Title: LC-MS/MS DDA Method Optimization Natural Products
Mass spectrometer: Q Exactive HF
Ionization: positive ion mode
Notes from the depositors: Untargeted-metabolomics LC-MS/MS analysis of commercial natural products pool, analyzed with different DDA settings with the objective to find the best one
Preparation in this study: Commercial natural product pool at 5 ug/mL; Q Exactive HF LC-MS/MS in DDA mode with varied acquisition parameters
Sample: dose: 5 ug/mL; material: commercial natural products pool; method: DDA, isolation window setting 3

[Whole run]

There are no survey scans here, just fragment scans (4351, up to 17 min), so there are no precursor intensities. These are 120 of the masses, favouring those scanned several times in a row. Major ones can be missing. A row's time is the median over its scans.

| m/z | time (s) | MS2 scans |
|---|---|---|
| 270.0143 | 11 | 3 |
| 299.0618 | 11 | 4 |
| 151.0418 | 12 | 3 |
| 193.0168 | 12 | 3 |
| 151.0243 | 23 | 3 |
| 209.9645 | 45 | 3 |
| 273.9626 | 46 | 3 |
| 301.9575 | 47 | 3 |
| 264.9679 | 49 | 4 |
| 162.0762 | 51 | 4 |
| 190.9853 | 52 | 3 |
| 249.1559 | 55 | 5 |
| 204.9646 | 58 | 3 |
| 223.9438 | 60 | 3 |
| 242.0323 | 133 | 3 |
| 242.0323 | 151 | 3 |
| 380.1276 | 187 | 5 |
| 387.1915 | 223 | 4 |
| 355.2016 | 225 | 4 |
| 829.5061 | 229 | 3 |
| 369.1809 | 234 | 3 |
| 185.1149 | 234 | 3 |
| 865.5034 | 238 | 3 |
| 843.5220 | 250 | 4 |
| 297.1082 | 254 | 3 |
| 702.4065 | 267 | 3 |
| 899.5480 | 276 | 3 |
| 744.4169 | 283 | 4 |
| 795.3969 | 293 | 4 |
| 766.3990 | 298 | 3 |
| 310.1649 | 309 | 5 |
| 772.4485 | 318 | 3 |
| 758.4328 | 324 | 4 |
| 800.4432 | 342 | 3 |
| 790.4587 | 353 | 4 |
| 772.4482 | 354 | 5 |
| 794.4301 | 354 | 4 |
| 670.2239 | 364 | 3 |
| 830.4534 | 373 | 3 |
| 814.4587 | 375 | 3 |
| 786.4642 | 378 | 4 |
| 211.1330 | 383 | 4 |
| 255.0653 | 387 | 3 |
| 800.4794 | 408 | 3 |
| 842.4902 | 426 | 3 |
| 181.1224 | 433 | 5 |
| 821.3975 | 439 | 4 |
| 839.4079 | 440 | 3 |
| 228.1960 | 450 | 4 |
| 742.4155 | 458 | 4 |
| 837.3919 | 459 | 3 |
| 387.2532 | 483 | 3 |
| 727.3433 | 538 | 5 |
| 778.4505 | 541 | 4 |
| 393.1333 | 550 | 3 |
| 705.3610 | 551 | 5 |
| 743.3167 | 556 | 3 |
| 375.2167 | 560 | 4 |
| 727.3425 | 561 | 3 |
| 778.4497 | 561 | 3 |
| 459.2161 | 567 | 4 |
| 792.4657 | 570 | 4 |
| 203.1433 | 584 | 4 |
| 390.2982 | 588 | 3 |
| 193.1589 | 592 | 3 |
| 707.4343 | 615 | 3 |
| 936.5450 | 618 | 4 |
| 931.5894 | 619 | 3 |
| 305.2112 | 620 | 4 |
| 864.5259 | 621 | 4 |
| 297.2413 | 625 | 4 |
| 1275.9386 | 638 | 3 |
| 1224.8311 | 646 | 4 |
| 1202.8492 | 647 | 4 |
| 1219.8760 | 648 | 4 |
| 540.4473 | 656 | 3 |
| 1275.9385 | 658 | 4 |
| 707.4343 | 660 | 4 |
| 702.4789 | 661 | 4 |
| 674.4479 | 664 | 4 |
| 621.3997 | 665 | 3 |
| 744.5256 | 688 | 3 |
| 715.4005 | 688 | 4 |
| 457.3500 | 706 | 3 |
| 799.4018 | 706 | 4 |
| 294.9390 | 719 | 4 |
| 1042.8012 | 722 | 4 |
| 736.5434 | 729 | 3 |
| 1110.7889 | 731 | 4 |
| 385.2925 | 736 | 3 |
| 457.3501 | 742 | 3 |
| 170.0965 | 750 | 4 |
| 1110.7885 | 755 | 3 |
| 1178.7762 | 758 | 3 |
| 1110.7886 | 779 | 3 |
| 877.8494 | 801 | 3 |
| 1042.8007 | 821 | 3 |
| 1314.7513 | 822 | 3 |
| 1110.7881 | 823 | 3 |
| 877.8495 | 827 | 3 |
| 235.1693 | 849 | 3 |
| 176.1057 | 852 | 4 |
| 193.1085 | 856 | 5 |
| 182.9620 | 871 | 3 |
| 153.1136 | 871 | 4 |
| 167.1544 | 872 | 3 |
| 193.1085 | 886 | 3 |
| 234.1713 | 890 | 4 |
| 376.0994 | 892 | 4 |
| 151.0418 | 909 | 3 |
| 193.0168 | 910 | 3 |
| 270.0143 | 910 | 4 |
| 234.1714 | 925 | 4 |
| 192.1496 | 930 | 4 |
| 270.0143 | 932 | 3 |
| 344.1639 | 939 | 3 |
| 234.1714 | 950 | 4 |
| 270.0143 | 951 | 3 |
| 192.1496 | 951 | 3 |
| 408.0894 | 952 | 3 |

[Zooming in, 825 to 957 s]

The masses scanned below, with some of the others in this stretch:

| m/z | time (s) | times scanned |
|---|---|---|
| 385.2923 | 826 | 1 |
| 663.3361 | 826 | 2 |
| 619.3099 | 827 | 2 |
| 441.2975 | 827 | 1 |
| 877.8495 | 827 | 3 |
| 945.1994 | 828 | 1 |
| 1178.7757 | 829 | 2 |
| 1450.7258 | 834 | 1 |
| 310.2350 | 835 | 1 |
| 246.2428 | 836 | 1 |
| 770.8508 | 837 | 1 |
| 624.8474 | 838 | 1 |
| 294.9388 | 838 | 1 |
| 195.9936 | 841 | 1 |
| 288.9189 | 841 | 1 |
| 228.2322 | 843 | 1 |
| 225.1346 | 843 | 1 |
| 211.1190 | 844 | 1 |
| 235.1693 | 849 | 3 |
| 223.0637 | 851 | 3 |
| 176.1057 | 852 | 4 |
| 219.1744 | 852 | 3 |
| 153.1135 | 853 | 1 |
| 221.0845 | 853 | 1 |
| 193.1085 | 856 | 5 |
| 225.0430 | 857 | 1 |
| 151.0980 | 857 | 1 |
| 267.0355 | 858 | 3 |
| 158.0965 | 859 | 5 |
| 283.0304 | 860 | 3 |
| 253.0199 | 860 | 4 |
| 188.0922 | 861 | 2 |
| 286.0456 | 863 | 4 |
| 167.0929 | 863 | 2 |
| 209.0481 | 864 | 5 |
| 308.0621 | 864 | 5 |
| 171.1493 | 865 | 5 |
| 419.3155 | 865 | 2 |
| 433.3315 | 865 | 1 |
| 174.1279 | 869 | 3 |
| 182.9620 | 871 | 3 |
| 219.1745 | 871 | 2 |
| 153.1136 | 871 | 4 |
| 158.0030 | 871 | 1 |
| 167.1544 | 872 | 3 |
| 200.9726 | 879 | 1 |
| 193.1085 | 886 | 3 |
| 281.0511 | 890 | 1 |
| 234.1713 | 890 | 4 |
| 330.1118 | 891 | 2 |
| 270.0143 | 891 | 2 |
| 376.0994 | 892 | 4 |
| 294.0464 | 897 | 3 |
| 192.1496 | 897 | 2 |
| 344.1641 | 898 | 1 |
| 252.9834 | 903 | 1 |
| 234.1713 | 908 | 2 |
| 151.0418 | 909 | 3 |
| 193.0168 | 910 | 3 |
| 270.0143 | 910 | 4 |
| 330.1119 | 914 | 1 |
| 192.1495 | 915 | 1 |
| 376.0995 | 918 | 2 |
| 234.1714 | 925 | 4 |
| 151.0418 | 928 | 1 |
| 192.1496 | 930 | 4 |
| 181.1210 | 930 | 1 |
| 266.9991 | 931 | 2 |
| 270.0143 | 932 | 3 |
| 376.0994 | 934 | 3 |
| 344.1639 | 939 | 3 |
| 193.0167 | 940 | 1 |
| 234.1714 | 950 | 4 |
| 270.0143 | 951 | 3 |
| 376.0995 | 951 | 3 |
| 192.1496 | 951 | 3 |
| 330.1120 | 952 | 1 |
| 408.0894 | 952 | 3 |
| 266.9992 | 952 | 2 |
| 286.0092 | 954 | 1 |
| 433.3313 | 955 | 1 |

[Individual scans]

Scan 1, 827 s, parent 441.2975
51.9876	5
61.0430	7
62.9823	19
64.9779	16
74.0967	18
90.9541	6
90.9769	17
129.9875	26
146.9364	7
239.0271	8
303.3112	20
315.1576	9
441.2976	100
The ion is C26H42NaO4+. Much of the strong signal is not assigned to this ion.

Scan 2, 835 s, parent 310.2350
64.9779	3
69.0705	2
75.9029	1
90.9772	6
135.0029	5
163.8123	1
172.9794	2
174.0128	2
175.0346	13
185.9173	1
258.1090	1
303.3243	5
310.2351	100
The ion is C16H33NNaO3+. Another ion of the same compound would help confirm this.

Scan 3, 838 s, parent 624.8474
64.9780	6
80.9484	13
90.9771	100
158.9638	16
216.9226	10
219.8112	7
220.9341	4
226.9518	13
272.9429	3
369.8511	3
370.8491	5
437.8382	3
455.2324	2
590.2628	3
Likely inorganic or metal-containing ion. A better scan would help confirm this.

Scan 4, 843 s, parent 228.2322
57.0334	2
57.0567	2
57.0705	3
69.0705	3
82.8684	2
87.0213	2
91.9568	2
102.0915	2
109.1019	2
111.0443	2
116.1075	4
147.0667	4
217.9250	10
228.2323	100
Best ion formula, uncertain: C14H30NO+.

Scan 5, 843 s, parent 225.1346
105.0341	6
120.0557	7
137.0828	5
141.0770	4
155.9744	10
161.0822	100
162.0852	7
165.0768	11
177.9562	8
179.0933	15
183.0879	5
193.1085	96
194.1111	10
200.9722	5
Tentatively COC(CNc1c(C#N)c(C)nn1C)OC (C10H16N4O2, [M+H]+).
Chance of each structure for C10H16N4O2 [M+H]+:
- COC(CNc1c(C#N)c(C)nn1C)OC: 0.54
- something else: 0.46
Peak formulas, by exact mass:
- 193.1085 C9H13N4O+ (CH4O lost)
- 183.0879 C7H11N4O2+ (C3H6 lost)
- 179.0933 C8H11N4O+ (C2H6O lost)
- 165.0768 C7H9N4O+ (C3H8O lost)
- 161.0822 C8H9N4+
- 141.0770 C5H9N4O+ (C5H8O lost)
- 137.0828 C6H9N4+ (C4H8O2 lost)
- 120.0557 C6H6N3+
- 105.0341 C7H5O+

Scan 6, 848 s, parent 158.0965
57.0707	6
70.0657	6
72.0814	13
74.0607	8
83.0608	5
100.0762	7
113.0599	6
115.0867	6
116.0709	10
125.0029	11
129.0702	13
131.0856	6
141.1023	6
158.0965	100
C11H12N+; most likely C11H11N as [M+H]+. No structure assigned.

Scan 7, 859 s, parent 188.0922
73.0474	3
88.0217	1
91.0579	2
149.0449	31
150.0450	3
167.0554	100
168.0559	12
Likely siloxane background ion.

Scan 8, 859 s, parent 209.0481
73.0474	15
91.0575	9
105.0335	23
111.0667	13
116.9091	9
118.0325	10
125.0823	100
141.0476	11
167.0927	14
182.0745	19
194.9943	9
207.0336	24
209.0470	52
Likely metal adduct ion. A better scan would help confirm this.

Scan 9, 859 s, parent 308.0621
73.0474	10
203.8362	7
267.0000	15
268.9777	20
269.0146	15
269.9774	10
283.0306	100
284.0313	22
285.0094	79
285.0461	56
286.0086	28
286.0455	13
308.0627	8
Likely metal adduct ion.

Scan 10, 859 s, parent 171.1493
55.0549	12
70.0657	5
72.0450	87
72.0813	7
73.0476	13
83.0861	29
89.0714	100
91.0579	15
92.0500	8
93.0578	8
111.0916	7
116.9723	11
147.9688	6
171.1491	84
C9H19N2O+; most likely C9H18N2O as [M+H]+. No structure assigned.
Chance of each structure for C9H18N2O [M+H]+:
- 3-Cyclohexyl-1,1-dimethylurea, CN(C)C(=O)NC1CCCCC1: 0.14
- something else: 0.86
Peak formulas, by exact mass:
- 171.1491 precursor
- 111.0916 C6H11N2+ (C3H8O lost)
- 92.0500 C6H6N+
- 89.0714 C3H9N2O+ (C6H10 lost)
- 83.0861 C6H11+ (C3H8N2O lost)
- 72.0813 C4H10N+ (C5H9NO lost)
- 72.0450 C3H6NO+ (C6H13N lost)
- 70.0657 C4H8N+
- 55.0549 C4H7+

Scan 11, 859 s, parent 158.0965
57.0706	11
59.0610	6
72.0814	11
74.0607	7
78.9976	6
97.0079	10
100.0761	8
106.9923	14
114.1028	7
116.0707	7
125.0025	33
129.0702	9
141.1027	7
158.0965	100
Best ion formula, uncertain: C11H12N+. A better scan would help confirm this.

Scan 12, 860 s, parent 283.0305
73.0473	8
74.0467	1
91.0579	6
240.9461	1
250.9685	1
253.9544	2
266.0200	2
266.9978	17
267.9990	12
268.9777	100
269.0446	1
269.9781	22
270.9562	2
Likely inorganic or metal-containing ion.

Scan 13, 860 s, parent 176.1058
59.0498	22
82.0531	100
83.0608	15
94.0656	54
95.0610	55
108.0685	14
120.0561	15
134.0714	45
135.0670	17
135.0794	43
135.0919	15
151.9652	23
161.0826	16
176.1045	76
Low-mass fragments fit 161.0826 C8H9N4+, 135.0919 C8H11N2+, 135.0670 C6H7N4+, 134.0714 C7H8N3+, 120.0561 C6H6N3+, 94.0656 C6H8N+.

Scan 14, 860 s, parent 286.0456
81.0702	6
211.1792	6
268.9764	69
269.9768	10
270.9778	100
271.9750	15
Likely inorganic or metal-containing ion.

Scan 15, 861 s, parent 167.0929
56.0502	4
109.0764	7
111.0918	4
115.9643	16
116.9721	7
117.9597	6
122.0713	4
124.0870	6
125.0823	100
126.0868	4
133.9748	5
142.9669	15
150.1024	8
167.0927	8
C7H11N4O+; most likely C7H10N4O as [M+H]+. No structure assigned.
Peak formulas, by exact mass:
- 167.0927 precursor
- 125.0823 C5H9N4+ (C2H2O lost)
- 124.0870 C6H10N3+ (HNCO lost)
- 111.0918 C6H11N2+ (CN2O lost)
- 109.0764 C6H9N2+ (CH2N2O lost)
- 56.0502 C3H6N+

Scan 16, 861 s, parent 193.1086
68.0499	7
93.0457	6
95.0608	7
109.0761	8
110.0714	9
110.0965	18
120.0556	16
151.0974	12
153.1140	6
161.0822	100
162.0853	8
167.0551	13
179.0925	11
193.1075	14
C9H13N4O+; most likely C9H12N4O as [M+H]+. No structure assigned.
Peak formulas, by exact mass:
- 193.1075 precursor
- 179.0925 C8H11N4O+ (CH2 lost)
- 161.0822 C8H9N4+ (CH4O lost)
- 151.0974 C7H11N4+ (C2H2O lost)
- 120.0556 C6H6N3+ (C3H7NO lost)
- 110.0965 C7H12N+ (C2HN3O lost)
- 110.0714 C5H8N3+ (C4H5NO lost)
- 109.0761 C6H9N2+ (C3H4N2O lost)
- 95.0608 C5H7N2+ (C4H6N2O lost)
- 93.0457 C5H5N2+
- 68.0499 C4H6N+

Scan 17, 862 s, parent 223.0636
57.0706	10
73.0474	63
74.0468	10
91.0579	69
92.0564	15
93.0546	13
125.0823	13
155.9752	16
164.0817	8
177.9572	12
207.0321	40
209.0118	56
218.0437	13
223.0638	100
Likely inorganic or metal-containing ion. A better scan would help confirm this.

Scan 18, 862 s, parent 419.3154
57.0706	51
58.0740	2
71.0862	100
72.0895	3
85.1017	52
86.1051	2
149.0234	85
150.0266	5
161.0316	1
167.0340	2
C26H43O4+; most likely C26H42O4 as [M+H]+. No structure assigned.
Peak formulas, by exact mass:
- 149.0234 C8H5O3+
- 85.1017 C6H13+
- 71.0862 C5H11+
- 57.0706 C4H9+

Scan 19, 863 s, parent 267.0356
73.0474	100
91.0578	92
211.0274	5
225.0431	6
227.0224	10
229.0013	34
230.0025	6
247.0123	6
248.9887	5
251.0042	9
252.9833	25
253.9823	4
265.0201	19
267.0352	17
Likely metal adduct ion. A better scan would help confirm this.

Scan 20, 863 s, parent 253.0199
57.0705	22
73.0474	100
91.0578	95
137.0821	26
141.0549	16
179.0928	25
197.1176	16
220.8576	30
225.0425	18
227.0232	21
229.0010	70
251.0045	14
Likely iron adduct ion: FeC7H17O4S+.

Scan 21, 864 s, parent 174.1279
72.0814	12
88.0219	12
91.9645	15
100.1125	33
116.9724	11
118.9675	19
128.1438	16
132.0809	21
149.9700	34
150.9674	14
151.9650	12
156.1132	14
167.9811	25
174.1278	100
Best ion formula, uncertain: C12H16N+. Much of the strong signal is not assigned to this ion.

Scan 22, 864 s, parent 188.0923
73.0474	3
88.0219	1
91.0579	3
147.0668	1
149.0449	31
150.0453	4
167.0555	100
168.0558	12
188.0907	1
Likely siloxane background ion.

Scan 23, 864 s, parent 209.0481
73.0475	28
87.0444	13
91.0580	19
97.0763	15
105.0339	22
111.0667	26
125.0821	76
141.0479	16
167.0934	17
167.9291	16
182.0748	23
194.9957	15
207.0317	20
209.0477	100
Likely siloxane background ion. A better scan would help confirm this.

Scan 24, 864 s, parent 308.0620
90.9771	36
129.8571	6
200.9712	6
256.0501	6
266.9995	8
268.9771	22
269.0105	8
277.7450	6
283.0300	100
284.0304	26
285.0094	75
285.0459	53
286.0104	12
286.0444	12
Likely metal adduct ion.

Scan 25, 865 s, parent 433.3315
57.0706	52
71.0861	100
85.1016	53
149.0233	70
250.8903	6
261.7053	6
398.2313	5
C27H45O4+; most likely C27H44O4 as [M+H]+. No structure assigned. Likely class: Benzene and substituted derivatives.
Chance of each structure for C27H44O4 [M+H]+:
- CC(C)CCCCCCCOC(=O)c1ccccc1C(=O)OCCCCCCC(C)C: 0.14
- 2-O-decyl 1-O-nonyl benzene-1,2-dicarboxylate, CCCCCCCCCCOC(=O)c1ccccc1C(=O)OCCCCCCCCC: 0.09
- something else: 0.77
Peak formulas, by exact mass:
- 149.0233 C8H5O3+
- 85.1016 C6H13+
- 71.0861 C5H11+
- 57.0706 C4H9+

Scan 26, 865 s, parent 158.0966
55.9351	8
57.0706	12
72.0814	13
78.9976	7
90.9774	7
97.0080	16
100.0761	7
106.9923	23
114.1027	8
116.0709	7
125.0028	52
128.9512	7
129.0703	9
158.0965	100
Low-mass fragments fit 129.0703 C10H9+.

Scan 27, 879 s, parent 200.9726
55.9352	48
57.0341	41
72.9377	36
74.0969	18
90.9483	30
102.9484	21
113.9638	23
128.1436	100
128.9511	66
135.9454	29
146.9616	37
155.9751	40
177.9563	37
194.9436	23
Likely inorganic or metal-containing ion.

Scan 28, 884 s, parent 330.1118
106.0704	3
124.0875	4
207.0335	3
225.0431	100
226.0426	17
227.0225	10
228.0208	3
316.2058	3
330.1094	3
Likely siloxane background ion.

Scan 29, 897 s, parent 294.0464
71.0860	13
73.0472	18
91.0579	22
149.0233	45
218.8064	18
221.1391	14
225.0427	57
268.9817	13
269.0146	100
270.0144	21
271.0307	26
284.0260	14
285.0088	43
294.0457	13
Low-mass fragments fit 71.0860 C5H11+.

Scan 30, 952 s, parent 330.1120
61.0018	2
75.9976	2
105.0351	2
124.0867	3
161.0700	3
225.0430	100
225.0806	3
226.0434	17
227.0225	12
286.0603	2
Likely siloxane background ion.

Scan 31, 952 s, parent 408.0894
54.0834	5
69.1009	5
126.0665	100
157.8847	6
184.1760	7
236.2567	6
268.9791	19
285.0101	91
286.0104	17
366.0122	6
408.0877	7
Likely siloxane background ion.

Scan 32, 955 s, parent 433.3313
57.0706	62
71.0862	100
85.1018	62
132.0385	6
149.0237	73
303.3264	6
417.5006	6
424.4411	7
C27H45O4+; most likely C27H44O4 as [M+H]+. No structure assigned.
Chance of each structure for C27H44O4 [M+H]+:
- CC(C)CCCCCCCOC(=O)c1ccccc1C(=O)OCCCCCCC(C)C: 0.14
- 2-O-decyl 1-O-nonyl benzene-1,2-dicarboxylate, CCCCCCCCCCOC(=O)c1ccccc1C(=O)OCCCCCCCCC: 0.09
- something else: 0.77
Peak formulas, by exact mass:
- 149.0237 C8H5O3+
- 85.1018 C6H13+
- 71.0862 C5H11+
- 57.0706 C4H9+

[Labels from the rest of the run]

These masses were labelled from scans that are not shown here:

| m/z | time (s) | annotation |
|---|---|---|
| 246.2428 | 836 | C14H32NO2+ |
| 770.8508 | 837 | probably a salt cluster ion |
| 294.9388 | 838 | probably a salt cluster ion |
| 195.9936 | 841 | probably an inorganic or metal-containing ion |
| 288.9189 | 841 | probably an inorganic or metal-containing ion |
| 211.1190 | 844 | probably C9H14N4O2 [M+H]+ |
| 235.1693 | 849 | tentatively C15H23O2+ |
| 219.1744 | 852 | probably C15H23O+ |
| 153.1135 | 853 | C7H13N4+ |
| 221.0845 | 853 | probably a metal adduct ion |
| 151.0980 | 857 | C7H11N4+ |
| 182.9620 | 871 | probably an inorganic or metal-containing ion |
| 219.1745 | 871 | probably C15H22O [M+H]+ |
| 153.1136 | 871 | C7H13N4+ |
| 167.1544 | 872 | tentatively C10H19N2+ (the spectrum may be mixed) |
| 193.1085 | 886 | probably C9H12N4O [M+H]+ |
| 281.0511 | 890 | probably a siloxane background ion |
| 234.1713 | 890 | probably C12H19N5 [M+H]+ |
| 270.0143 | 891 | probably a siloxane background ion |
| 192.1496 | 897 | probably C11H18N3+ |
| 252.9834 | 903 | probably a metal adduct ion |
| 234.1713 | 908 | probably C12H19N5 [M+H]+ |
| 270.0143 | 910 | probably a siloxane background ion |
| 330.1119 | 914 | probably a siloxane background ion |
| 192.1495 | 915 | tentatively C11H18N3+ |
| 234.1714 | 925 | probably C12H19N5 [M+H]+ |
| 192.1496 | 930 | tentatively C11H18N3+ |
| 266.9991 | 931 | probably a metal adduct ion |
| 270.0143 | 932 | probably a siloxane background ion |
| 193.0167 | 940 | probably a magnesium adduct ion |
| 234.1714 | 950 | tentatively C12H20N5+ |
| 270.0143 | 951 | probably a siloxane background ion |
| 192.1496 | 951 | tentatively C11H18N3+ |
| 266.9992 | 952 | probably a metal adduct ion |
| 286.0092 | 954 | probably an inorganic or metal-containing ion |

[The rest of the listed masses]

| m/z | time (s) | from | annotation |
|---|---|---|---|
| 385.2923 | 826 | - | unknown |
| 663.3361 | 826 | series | probably a PEG-type polymer or detergent, in a series 44.026 Da apart in neutral mass |
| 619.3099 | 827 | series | probably a PEG-type polymer or detergent, in a series 44.026 Da apart in neutral mass |
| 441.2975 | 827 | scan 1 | probably C26H42NaO4+ (the spectrum may be mixed) |
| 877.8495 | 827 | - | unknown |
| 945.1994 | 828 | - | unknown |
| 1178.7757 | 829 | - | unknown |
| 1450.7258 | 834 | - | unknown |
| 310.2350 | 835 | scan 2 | probably C16H33NNaO3+ |
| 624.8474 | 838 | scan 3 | probably an inorganic or metal-containing ion |
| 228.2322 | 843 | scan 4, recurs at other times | tentatively C14H30NO+ (perhaps background, or a peak's tail) |
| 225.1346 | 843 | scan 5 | tentatively COC(CNc1c(C#N)c(C)nn1C)OC, C10H16N4O2 [M+H]+ |
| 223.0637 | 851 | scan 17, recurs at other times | probably an inorganic or metal-containing ion (perhaps background, or a peak's tail) |
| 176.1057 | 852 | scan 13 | unknown |
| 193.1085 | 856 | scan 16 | probably C9H12N4O [M+H]+ |
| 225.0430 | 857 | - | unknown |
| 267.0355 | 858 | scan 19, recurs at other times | probably a metal adduct ion (perhaps background, or a peak's tail) |
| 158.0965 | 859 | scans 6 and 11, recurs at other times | probably C11H11N [M+H]+ (perhaps background, or a peak's tail) |
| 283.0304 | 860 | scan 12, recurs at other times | probably an inorganic or metal-containing ion (perhaps background, or a peak's tail) |
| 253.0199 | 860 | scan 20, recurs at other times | probably an iron adduct ion (perhaps background, or a peak's tail) |
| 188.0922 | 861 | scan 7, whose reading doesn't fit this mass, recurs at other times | unknown (perhaps background, or a peak's tail) |
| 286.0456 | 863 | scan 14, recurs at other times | probably an inorganic or metal-containing ion (perhaps background, or a peak's tail) |
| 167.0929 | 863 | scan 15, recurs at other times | probably C7H10N4O [M+H]+ (perhaps background, or a peak's tail) |
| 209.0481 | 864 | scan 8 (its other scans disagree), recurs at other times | probably a metal adduct ion (perhaps background, or a peak's tail) |
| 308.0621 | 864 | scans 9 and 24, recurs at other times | probably a metal adduct ion (perhaps background, or a peak's tail) |
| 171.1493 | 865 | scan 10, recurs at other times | probably C9H18N2O [M+H]+ (perhaps background, or a peak's tail) |
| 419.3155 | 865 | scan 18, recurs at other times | probably C26H42O4 [M+H]+ (perhaps background, or a peak's tail) |
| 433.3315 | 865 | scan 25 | probably C27H44O4 [M+H]+ |
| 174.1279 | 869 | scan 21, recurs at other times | tentatively C12H16N+ (the spectrum may be mixed) (perhaps background, or a peak's tail) |
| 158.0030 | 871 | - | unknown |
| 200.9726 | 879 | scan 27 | probably an inorganic or metal-containing ion |
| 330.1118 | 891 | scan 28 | probably a siloxane background ion |
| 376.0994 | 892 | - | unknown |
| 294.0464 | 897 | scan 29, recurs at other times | unknown (perhaps background, or a peak's tail) |
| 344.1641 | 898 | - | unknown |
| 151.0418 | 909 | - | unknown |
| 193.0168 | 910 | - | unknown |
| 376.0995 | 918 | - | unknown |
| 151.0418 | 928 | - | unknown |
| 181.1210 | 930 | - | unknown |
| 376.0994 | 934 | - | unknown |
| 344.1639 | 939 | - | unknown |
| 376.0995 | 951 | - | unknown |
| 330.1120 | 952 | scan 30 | probably a siloxane background ion |
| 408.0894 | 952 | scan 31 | probably a siloxane background ion |
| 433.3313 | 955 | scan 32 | probably C27H44O4 [M+H]+ |